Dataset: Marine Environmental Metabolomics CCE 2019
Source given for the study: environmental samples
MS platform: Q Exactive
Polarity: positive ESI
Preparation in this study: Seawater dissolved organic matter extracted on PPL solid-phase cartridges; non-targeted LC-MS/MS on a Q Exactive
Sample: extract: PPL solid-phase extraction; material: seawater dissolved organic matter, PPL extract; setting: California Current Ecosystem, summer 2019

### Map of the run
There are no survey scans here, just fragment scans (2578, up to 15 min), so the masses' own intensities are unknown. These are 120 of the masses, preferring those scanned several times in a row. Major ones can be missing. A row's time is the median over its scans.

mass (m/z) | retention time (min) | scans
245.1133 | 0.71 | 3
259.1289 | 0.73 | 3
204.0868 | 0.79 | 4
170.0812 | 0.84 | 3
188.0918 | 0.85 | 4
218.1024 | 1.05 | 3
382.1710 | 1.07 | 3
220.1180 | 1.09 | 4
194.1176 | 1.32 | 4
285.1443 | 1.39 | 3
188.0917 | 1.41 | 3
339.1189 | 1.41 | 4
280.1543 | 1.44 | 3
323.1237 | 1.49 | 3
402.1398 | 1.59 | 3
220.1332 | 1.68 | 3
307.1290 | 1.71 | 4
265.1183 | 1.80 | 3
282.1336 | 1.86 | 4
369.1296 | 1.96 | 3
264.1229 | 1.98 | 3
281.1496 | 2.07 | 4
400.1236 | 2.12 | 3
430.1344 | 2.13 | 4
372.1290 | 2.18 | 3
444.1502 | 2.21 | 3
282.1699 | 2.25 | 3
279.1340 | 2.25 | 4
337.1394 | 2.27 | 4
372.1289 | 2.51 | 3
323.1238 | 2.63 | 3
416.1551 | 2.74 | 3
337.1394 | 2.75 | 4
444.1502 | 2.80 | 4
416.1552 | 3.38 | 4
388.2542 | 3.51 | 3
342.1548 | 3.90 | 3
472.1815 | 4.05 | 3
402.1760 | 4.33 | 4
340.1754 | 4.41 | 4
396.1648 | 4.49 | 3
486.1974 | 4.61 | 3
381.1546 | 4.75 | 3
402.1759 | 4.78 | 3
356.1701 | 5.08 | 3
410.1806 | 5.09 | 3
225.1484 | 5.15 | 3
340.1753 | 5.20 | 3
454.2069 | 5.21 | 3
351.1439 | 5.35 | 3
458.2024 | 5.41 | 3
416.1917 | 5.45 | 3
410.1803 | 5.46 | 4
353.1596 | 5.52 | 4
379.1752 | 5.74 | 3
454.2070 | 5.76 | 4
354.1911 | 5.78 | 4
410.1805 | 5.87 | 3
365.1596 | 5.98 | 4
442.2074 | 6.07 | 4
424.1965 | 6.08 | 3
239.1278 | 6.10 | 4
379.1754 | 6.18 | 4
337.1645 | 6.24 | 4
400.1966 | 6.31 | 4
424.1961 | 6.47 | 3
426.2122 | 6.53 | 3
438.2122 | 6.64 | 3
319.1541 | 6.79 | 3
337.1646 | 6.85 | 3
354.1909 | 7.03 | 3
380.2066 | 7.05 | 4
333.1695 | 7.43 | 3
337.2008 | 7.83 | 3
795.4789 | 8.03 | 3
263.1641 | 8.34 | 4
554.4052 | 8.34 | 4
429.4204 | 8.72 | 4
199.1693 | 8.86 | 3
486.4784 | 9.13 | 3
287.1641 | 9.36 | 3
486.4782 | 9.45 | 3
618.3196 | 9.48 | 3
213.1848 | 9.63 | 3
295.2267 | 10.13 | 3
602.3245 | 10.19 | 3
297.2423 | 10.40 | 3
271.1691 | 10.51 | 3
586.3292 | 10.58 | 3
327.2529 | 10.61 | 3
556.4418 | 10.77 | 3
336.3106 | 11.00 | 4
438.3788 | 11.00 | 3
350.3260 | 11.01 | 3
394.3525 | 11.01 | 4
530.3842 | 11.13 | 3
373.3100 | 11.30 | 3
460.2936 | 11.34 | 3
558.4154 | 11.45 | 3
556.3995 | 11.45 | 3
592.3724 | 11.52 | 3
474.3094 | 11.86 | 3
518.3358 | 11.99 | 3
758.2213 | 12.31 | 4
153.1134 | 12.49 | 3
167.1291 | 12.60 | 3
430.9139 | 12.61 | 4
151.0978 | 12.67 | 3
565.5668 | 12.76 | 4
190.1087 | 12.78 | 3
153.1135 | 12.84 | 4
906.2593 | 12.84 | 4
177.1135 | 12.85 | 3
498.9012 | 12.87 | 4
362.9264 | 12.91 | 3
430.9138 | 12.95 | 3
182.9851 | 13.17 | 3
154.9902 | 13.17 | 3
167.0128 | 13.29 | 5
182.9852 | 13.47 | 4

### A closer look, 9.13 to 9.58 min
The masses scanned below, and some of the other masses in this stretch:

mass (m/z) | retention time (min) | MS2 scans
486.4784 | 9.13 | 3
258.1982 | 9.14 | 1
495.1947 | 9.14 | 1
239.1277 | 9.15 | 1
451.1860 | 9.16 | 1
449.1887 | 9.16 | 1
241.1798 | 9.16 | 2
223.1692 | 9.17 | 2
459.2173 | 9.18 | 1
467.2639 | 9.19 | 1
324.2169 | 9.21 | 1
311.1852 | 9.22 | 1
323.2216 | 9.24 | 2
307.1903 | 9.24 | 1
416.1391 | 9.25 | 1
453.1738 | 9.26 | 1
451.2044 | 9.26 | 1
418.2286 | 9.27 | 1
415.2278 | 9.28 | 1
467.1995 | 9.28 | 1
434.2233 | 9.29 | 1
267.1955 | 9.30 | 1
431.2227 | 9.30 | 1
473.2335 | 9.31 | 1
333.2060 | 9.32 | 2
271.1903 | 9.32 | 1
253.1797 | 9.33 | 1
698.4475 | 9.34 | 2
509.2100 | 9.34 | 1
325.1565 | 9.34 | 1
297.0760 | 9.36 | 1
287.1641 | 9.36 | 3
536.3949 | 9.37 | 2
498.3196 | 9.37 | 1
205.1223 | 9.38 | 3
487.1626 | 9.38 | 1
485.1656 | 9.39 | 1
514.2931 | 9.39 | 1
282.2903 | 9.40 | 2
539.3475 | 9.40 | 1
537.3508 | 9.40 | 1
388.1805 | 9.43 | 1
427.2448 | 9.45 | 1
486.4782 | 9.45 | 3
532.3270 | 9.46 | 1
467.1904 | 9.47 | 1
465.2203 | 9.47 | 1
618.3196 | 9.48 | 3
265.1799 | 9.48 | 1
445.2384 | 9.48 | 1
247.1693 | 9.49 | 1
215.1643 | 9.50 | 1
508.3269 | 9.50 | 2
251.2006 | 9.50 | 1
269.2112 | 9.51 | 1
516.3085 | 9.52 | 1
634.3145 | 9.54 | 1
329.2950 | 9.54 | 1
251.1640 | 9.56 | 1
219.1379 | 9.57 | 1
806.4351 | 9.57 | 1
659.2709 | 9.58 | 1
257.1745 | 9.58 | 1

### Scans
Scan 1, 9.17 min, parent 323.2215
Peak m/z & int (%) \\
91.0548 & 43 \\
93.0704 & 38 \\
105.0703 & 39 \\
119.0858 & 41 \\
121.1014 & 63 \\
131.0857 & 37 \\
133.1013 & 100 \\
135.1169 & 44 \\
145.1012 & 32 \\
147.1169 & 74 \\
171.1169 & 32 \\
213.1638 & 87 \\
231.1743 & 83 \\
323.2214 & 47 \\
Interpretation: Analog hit: Dihydrotestosterone | CC12CCC3C(CCC4CC(=O)CCC43C)C1CCC2O | [M+H]+ | delta +31.9898 | +O2. So [M+H]+ of C19H30O4. The link is tentative.
Peak formulas, by exact mass:
m/z 91.0548 C7H7+
m/z 93.0704 C7H9+
m/z 105.0703 C8H9+
m/z 119.0858 C9H11+
m/z 131.0857 C10H11+
m/z 135.1169 C10H15+
m/z 147.1169 C11H15+
m/z 171.1169 C13H15+
m/z 213.1638 C16H21+
m/z 323.2214 precursor

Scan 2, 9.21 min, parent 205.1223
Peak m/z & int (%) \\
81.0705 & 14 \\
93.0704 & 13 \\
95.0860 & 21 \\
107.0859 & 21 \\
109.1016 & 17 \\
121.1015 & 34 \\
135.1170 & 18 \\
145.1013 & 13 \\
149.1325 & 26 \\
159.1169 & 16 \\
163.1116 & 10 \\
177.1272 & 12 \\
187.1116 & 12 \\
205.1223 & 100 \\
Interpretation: Precursor loses H2O to 187.1116, CO to 177.1272, C2H2O to 163.1116, CH2O2 to 159.1169. By mass alone: 159.1169 C12H15+, 149.1325 C11H17+, 135.1170 C10H15+, 109.1016 C8H13+, 107.0859 C8H11+, 95.0860 C7H11+, 93.0704 C7H9+, 81.0705 C6H9+.

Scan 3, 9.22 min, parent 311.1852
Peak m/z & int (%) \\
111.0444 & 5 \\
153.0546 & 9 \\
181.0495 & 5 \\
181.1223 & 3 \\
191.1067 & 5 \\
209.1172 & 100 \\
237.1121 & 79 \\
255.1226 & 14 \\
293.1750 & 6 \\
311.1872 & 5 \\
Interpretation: Likely formula C17H26O5 ([M+H]+, ion C17H27O5+).
Peak formulas, by exact mass:
m/z 111.0444 C6H7O2+
m/z 153.0546 C8H9O3+
m/z 181.0495 C9H9O4+
m/z 191.1067 C12H15O2+
m/z 209.1172 C12H17O3+
m/z 237.1121 C13H17O4+
m/z 255.1226 C13H19O5+
m/z 293.1750 C17H25O4+
m/z 311.1872 precursor

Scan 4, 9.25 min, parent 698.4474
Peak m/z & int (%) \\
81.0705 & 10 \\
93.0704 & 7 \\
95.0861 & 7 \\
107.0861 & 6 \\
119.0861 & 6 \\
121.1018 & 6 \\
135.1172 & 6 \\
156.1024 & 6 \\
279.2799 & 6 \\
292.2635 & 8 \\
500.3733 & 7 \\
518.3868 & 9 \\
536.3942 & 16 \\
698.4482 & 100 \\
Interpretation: Precursor loses C6H12O6 to 518.3868. Candidate ion formulas, none certain: C37H64NO11+, score 0.78. Assuming C37H64NO11+: peaks explained: 518.3868 C31H52NO5+, 292.2635 C19H34NO+, 156.1024 C8H14NO2+, 135.1172 C10H15+, 119.0861 C9H11+, 107.0861 C8H11+, 95.0861 C7H11+, 93.0704 C7H9+, 81.0705 C6H9+.

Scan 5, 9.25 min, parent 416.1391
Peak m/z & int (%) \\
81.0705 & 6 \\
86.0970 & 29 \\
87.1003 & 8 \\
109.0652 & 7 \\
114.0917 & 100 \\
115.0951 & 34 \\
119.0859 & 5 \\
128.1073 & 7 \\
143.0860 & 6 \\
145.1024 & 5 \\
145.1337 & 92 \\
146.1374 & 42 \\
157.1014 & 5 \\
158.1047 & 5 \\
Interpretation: Tentative composition C20H28Cl2NO4+.

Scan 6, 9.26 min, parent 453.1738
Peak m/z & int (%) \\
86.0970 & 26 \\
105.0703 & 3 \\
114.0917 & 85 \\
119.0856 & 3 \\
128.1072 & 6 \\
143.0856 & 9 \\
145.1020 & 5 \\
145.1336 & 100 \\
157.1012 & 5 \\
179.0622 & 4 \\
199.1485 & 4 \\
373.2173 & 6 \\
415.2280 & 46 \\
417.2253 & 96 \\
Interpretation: By mass alone: 157.1012 C12H13+, 145.1336 C7H17N2O+, 143.0856 C11H11+, 128.1072 C7H14NO+, 114.0917 C6H12NO+, 86.0970 C5H12N+.

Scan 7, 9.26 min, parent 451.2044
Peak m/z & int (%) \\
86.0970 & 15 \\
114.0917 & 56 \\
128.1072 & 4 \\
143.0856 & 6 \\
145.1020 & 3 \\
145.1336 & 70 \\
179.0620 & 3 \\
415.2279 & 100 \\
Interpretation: Precursor loses HCl to 415.2279. By mass alone: 145.1336 C7H17N2O+, 143.0856 C11H11+, 114.0917 C6H12NO+, 86.0970 C5H12N+.

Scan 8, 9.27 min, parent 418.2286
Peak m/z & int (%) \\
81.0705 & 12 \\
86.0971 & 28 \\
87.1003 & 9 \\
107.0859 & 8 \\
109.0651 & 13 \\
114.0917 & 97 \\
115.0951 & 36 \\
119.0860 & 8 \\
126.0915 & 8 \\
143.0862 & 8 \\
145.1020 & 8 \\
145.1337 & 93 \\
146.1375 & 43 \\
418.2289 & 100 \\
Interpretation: By mass alone: 145.1337 C7H17N2O+, 143.0862 C11H11+, 126.0915 C7H12NO+, 119.0860 C9H11+, 114.0917 C6H12NO+, 109.0651 C7H9O+, 107.0859 C8H11+, 86.0971 C5H12N+, 81.0705 C6H9+.

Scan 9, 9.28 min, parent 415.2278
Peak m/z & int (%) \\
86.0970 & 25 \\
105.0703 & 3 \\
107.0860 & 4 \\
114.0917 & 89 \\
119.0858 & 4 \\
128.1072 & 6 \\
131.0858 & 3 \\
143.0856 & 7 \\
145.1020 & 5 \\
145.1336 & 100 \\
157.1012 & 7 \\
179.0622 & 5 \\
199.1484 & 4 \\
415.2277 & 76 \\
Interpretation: By mass alone: 157.1012 C12H13+, 145.1336 C7H17N2O+, 143.0856 C11H11+, 128.1072 C7H14NO+, 114.0917 C6H12NO+, 86.0970 C5H12N+.

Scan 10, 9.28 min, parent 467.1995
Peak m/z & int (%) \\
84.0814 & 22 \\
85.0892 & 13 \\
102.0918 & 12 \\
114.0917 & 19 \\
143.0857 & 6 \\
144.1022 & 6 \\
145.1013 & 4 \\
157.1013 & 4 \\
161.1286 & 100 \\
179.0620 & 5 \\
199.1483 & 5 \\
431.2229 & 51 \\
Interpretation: By mass alone: 161.1286 C7H17N2O2+, 144.1022 C7H14NO2+, 143.0857 C11H11+, 114.0917 C6H12NO+, 102.0918 C5H12NO+, 84.0814 C5H10N+.

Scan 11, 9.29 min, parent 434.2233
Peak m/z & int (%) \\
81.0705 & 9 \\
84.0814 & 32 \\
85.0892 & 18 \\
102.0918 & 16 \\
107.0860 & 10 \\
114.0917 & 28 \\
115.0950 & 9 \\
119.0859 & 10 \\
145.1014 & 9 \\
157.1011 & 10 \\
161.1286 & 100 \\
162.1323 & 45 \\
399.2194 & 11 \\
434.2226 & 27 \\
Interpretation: By mass alone: 161.1286 C7H17N2O2+, 119.0859 C9H11+, 114.0917 C6H12NO+, 107.0860 C8H11+, 102.0918 C5H12NO+, 84.0814 C5H10N+, 81.0705 C6H9+.

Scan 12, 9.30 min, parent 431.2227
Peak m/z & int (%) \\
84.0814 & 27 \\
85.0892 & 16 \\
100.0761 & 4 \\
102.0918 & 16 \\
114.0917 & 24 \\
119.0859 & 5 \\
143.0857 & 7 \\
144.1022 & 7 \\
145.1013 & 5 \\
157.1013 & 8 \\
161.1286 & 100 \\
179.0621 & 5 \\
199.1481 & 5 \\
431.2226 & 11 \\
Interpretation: By mass alone: 161.1286 C7H17N2O2+, 157.1013 C12H13+, 144.1022 C7H14NO2+, 143.0857 C11H11+, 114.0917 C6H12NO+, 102.0918 C5H12NO+, 84.0814 C5H10N+.

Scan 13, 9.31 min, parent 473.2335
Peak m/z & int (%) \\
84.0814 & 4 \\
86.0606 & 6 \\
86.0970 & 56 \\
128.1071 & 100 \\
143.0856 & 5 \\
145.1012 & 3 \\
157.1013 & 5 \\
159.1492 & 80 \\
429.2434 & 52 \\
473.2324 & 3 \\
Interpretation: By mass alone: 159.1492 C8H19N2O+, 157.1013 C12H13+, 128.1071 C7H14NO+, 86.0970 C5H12N+, 86.0606 C4H8NO+.

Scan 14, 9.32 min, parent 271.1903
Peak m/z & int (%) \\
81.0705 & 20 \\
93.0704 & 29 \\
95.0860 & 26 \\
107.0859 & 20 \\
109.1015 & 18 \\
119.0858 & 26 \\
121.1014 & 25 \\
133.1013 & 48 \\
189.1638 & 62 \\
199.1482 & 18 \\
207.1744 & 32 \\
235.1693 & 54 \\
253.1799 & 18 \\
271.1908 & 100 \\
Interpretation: Likely formula C15H26O4 ([M+H]+, ion C15H27O4+).
Peak formulas, by exact mass:
m/z 81.0705 C6H9+
m/z 93.0704 C7H9+
m/z 95.0860 C7H11+
m/z 107.0859 C8H11+
m/z 109.1015 C8H13+
m/z 119.0858 C9H11+
m/z 189.1638 C14H21+
m/z 199.1482 C15H19+
m/z 207.1744 C14H23O+
m/z 235.1693 C15H23O2+
m/z 253.1799 C15H25O3+
m/z 271.1908 precursor

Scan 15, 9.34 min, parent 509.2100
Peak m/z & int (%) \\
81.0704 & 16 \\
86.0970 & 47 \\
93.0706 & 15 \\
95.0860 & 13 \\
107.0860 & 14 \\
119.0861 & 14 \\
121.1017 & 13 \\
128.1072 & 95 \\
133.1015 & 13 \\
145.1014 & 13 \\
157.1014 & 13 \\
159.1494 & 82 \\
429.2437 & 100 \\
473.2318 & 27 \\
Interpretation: By mass alone: 159.1494 C8H19N2O+, 157.1014 C12H13+, 128.1072 C7H14NO+, 119.0861 C9H11+, 107.0860 C8H11+, 95.0860 C7H11+, 93.0706 C7H9+, 86.0970 C5H12N+, 81.0704 C6H9+.

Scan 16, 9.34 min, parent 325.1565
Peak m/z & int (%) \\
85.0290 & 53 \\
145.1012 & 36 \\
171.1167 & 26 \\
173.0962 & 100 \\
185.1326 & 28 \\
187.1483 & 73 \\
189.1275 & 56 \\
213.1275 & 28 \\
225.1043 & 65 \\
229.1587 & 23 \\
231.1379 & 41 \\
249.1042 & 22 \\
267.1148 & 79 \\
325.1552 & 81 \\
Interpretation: By mass alone: 173.0962 C12H13O+, 85.0290 C4H5O2+. Candidate ion formulas, none certain: C17H26O4P+, score 0.15.

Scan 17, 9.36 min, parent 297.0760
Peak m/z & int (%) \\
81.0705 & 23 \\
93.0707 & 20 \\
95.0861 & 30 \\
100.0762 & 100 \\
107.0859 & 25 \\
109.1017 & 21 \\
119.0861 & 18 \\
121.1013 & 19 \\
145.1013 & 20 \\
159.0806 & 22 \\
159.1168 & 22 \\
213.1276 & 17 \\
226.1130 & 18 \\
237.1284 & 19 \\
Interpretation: By mass alone: 159.0806 C11H11O+, 100.0762 C5H10NO+, 95.0861 C7H11+, 93.0707 C7H9+, 81.0705 C6H9+.

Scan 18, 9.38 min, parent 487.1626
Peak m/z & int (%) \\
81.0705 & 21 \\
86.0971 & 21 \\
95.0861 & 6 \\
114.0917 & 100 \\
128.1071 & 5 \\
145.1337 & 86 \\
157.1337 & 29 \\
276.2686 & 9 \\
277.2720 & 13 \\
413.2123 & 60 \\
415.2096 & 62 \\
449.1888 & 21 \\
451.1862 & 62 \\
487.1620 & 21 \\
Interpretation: Precursor loses HCl to 451.1862. By mass alone: 157.1337 C8H17N2O+, 145.1337 C7H17N2O+, 128.1071 C7H14NO+, 114.0917 C6H12NO+, 95.0861 C7H11+, 86.0971 C5H12N+, 81.0705 C6H9+.

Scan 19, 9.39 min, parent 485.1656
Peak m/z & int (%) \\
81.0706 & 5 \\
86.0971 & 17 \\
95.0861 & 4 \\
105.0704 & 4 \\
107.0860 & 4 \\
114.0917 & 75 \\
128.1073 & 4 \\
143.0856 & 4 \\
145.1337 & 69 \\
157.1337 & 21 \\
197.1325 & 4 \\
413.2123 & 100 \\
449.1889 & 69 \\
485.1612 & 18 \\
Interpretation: By mass alone: 157.1337 C8H17N2O+, 145.1337 C7H17N2O+, 114.0917 C6H12NO+, 86.0971 C5H12N+, 81.0706 C6H9+.

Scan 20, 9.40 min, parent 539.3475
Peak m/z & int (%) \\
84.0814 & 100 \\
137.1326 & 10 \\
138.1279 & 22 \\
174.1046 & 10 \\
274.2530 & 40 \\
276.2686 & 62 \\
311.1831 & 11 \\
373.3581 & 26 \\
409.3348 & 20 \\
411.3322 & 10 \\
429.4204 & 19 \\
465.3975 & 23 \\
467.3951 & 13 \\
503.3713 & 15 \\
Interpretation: Precursor loses HCl to 503.3713. By mass alone: 138.1279 C9H16N+, 137.1326 C10H17+, 84.0814 C5H10N+. Candidate ion formulas, none certain: C32H47N2O5+, score 0.23.

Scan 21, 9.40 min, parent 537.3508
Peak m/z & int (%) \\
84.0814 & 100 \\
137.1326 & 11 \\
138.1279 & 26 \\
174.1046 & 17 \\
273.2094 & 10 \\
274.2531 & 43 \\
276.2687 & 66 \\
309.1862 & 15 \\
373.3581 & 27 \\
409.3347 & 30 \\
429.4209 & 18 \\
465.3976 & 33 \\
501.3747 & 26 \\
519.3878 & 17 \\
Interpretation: Precursor loses HCl to 501.3747. By mass alone: 138.1279 C9H16N+, 137.1326 C10H17+, 84.0814 C5H10N+.

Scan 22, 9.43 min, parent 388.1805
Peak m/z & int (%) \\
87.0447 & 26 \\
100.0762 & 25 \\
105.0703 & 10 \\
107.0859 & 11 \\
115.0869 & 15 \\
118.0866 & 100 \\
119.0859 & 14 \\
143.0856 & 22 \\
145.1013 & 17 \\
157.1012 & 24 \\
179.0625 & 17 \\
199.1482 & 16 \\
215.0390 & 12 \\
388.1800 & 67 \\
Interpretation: By mass alone: 157.1012 C12H13+, 143.0856 C11H11+, 119.0859 C9H11+, 118.0866 C5H12NO2+, 115.0869 C5H11N2O+, 107.0859 C8H11+, 105.0703 C8H9+, 100.0762 C5H10NO+, 87.0447 C4H7O2+. Candidate ion formulas, none certain: C20H32Cl2NO2+, score 0.16.

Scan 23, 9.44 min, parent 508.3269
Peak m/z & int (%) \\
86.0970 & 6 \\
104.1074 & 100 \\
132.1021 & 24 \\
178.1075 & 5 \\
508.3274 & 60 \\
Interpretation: Likely CCC=CCC=CCC=CCC=CCC=CCC(=O)OCC(O)COC(OCC[N+](C)(C)C)C(=O)[O-] or a close isomer (C28H45NO7, [M+H]+).
Peak formulas, by exact mass:
m/z 86.0970 C5H12N+
m/z 104.1074 C5H14NO+
m/z 132.1021 C6H14NO2+
m/z 178.1075 C7H16NO4+
m/z 508.3274 precursor

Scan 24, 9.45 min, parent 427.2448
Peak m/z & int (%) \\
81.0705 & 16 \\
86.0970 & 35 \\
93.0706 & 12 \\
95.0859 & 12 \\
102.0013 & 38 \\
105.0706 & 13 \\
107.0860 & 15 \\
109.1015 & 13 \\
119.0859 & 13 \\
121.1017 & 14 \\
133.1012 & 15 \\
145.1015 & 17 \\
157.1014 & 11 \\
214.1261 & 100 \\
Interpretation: The ion at 214.1261 would be the monomer if this is a proton-bound dimer. Candidate ion formulas, none certain: C22H39N2O2S2+, score 0.72. Top candidate: [M+H]+ of C22H38N2O2S2. Assuming C22H39N2O2S2+: fragments: 214.1261 C11H20NOS+, 157.1014 C12H13+, 119.0859 C9H11+, 109.1015 C8H13+, 107.0860 C8H11+, 105.0706 C8H9+, 102.0013 C3H4NOS+, 95.0859 C7H11+, 93.0706 C7H9+, 86.0970 C5H12N+, 81.0705 C6H9+.

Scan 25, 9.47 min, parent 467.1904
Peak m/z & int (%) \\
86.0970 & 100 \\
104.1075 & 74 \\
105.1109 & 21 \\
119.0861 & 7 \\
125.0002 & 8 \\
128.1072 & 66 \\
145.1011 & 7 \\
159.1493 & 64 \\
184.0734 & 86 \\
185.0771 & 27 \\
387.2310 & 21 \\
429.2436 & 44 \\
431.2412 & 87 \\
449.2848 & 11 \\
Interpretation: By mass alone: 159.1493 C8H19N2O+, 128.1072 C7H14NO+, 119.0861 C9H11+, 104.1075 C5H14NO+, 86.0970 C5H12N+.

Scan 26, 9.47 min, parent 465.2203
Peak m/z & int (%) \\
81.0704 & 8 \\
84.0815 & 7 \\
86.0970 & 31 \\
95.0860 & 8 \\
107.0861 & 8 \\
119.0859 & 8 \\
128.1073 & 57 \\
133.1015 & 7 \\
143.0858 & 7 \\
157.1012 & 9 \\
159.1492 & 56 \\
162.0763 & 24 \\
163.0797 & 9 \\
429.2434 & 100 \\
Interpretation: By mass alone: 159.1492 C8H19N2O+, 157.1012 C12H13+, 143.0858 C11H11+, 128.1073 C7H14NO+, 119.0859 C9H11+, 107.0861 C8H11+, 95.0860 C7H11+, 86.0970 C5H12N+, 84.0815 C5H10N+, 81.0704 C6H9+.

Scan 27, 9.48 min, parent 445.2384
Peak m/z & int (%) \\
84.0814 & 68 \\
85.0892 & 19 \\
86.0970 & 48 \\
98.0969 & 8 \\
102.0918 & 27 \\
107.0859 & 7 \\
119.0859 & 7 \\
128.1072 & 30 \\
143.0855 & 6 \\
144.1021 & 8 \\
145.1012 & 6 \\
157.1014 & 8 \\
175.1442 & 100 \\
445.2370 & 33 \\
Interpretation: By mass alone: 157.1014 C12H13+, 144.1021 C7H14NO2+, 143.0855 C11H11+, 128.1072 C7H14NO+, 119.0859 C9H11+, 107.0859 C8H11+, 102.0918 C5H12NO+, 98.0969 C6H12N+, 86.0970 C5H12N+, 84.0814 C5H10N+.

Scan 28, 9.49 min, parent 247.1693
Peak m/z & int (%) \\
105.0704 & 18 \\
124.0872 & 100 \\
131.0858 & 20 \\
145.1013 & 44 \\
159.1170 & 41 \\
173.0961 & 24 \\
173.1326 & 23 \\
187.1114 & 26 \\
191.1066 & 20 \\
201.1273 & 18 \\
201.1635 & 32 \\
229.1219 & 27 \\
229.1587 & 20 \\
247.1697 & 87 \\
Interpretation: The ion is C16H23O2+.
Peak formulas, by exact mass:
m/z 105.0704 C8H9+
m/z 131.0858 C10H11+
m/z 159.1170 C12H15+
m/z 173.0961 C12H13O+
m/z 173.1326 C13H17+
m/z 187.1114 C13H15O+
m/z 191.1066 C12H15O2+
m/z 201.1273 C14H17O+
m/z 201.1635 C15H21+
m/z 229.1587 C16H21O+
m/z 247.1697 precursor

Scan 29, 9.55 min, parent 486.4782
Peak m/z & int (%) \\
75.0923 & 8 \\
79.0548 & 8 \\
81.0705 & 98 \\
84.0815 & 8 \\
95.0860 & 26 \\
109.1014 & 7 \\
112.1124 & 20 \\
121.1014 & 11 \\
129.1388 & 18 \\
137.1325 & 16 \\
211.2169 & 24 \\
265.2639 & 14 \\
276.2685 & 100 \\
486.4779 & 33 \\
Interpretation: Likely formula C32H59N3 ([M+H]+, ion C32H60N3+).
Ranked candidates for C32H59N3 [M+H]+:
CC(C)=CCCC(C)=CCCC(C)=CCNCCCCNCCCNCC=C(C)CCC=C(C)C (in silico) (0.07)
CC(C)=CCCC(C)=CCCC(C)=CCNCCCCN(CC=C(C)CCC=C(C)C)CCCN (in silico) (0.03)
none of these (0.90)
Peak formulas, by exact mass:
m/z 75.0923 C3H11N2+
m/z 79.0548 C6H7+
m/z 81.0705 C6H9+
m/z 84.0815 C5H10N+
m/z 95.0860 C7H11+
m/z 109.1014 C8H13+
m/z 112.1124 C7H14N+
m/z 129.1388 C7H17N2+
m/z 137.1325 C10H17+
m/z 211.2169 C13H27N2+
m/z 265.2639 C17H33N2+
m/z 276.2685 C19H34N+
m/z 486.4779 precursor

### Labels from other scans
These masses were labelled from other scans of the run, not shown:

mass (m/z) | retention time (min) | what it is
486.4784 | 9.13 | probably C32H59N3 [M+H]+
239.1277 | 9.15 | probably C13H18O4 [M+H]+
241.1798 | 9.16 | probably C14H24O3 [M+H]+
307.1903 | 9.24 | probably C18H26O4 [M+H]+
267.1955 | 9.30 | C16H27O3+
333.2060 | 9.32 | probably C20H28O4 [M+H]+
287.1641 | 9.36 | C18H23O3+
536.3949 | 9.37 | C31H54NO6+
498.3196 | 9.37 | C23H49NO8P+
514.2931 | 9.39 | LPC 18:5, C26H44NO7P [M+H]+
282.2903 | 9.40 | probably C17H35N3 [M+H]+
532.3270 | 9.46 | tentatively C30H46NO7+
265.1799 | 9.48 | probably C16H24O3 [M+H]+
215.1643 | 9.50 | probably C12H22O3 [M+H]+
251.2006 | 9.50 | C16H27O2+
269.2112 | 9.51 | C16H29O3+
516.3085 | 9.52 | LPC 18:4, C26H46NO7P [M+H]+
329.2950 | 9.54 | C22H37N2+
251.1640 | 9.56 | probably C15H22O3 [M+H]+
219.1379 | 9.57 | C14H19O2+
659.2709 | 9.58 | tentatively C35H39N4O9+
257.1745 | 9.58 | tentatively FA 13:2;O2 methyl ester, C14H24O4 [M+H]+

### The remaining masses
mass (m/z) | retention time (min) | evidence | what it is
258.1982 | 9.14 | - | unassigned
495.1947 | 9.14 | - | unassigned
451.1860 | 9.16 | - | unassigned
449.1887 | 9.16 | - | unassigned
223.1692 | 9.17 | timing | probably [M+H-H2O]+ of the molecule that gives 241.1798 (C14H24O3)
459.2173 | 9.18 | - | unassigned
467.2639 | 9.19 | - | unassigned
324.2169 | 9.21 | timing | probably [M+NH4]+ of the molecule that gives 307.1903 (C18H26O4)
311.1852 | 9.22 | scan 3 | probably C17H26O5 [M+H]+
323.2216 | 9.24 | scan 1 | probably C19H30O4 [M+H]+
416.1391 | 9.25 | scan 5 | tentatively C20H28Cl2NO4+
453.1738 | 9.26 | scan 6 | unassigned
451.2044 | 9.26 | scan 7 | unassigned
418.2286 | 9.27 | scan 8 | unassigned
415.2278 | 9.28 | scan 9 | unassigned
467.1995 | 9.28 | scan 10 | unassigned
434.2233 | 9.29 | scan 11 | unassigned
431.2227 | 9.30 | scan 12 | unassigned
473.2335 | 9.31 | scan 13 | unassigned
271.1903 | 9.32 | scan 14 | probably C15H26O4 [M+H]+
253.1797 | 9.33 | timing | probably [M+H-H2O]+ of the molecule that gives 271.1903 (C15H26O4)
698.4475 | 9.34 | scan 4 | unassigned
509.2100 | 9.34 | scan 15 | unassigned
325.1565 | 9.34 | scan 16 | unassigned
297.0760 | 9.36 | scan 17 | unassigned
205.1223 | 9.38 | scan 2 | unassigned
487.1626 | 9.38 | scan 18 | unassigned
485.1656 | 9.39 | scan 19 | unassigned
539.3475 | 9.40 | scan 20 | unassigned
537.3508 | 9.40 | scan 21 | unassigned
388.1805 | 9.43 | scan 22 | unassigned
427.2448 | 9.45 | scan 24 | unassigned
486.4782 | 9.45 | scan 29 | probably C32H59N3 [M+H]+
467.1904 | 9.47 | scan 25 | unassigned
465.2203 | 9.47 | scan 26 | unassigned
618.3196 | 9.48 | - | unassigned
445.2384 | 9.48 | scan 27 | unassigned
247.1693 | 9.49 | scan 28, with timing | probably [M+H-H2O]+ of the molecule that gives 265.1799 (C16H24O3)
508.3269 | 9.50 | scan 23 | likely CCC=CCC=CCC=CCC=CCC=CCC(=O)OCC(O)COC(OCC[N+](C)(C)C)C(=O)[O-] or an isomer, C28H45NO7 [M+H]+
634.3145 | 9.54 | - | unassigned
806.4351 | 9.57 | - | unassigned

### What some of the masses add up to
- At 9.16 min, 2 masses probably come from one molecule, C14H24O3: 241.1798 [M+H]+ and 223.1692 [M+H-H2O]+.
- At 9.24 min, 2 masses probably come from one molecule, C18H26O4: 307.1903 [M+H]+ and 324.2169 [M+NH4]+.
- At 9.32 min, 2 masses probably come from one molecule, C15H26O4: 271.1903 [M+H]+ and 253.1797 [M+H-H2O]+.
- At 9.48 min, 2 masses probably come from one molecule, C16H24O3: 265.1799 [M+H]+ and 247.1693 [M+H-H2O]+.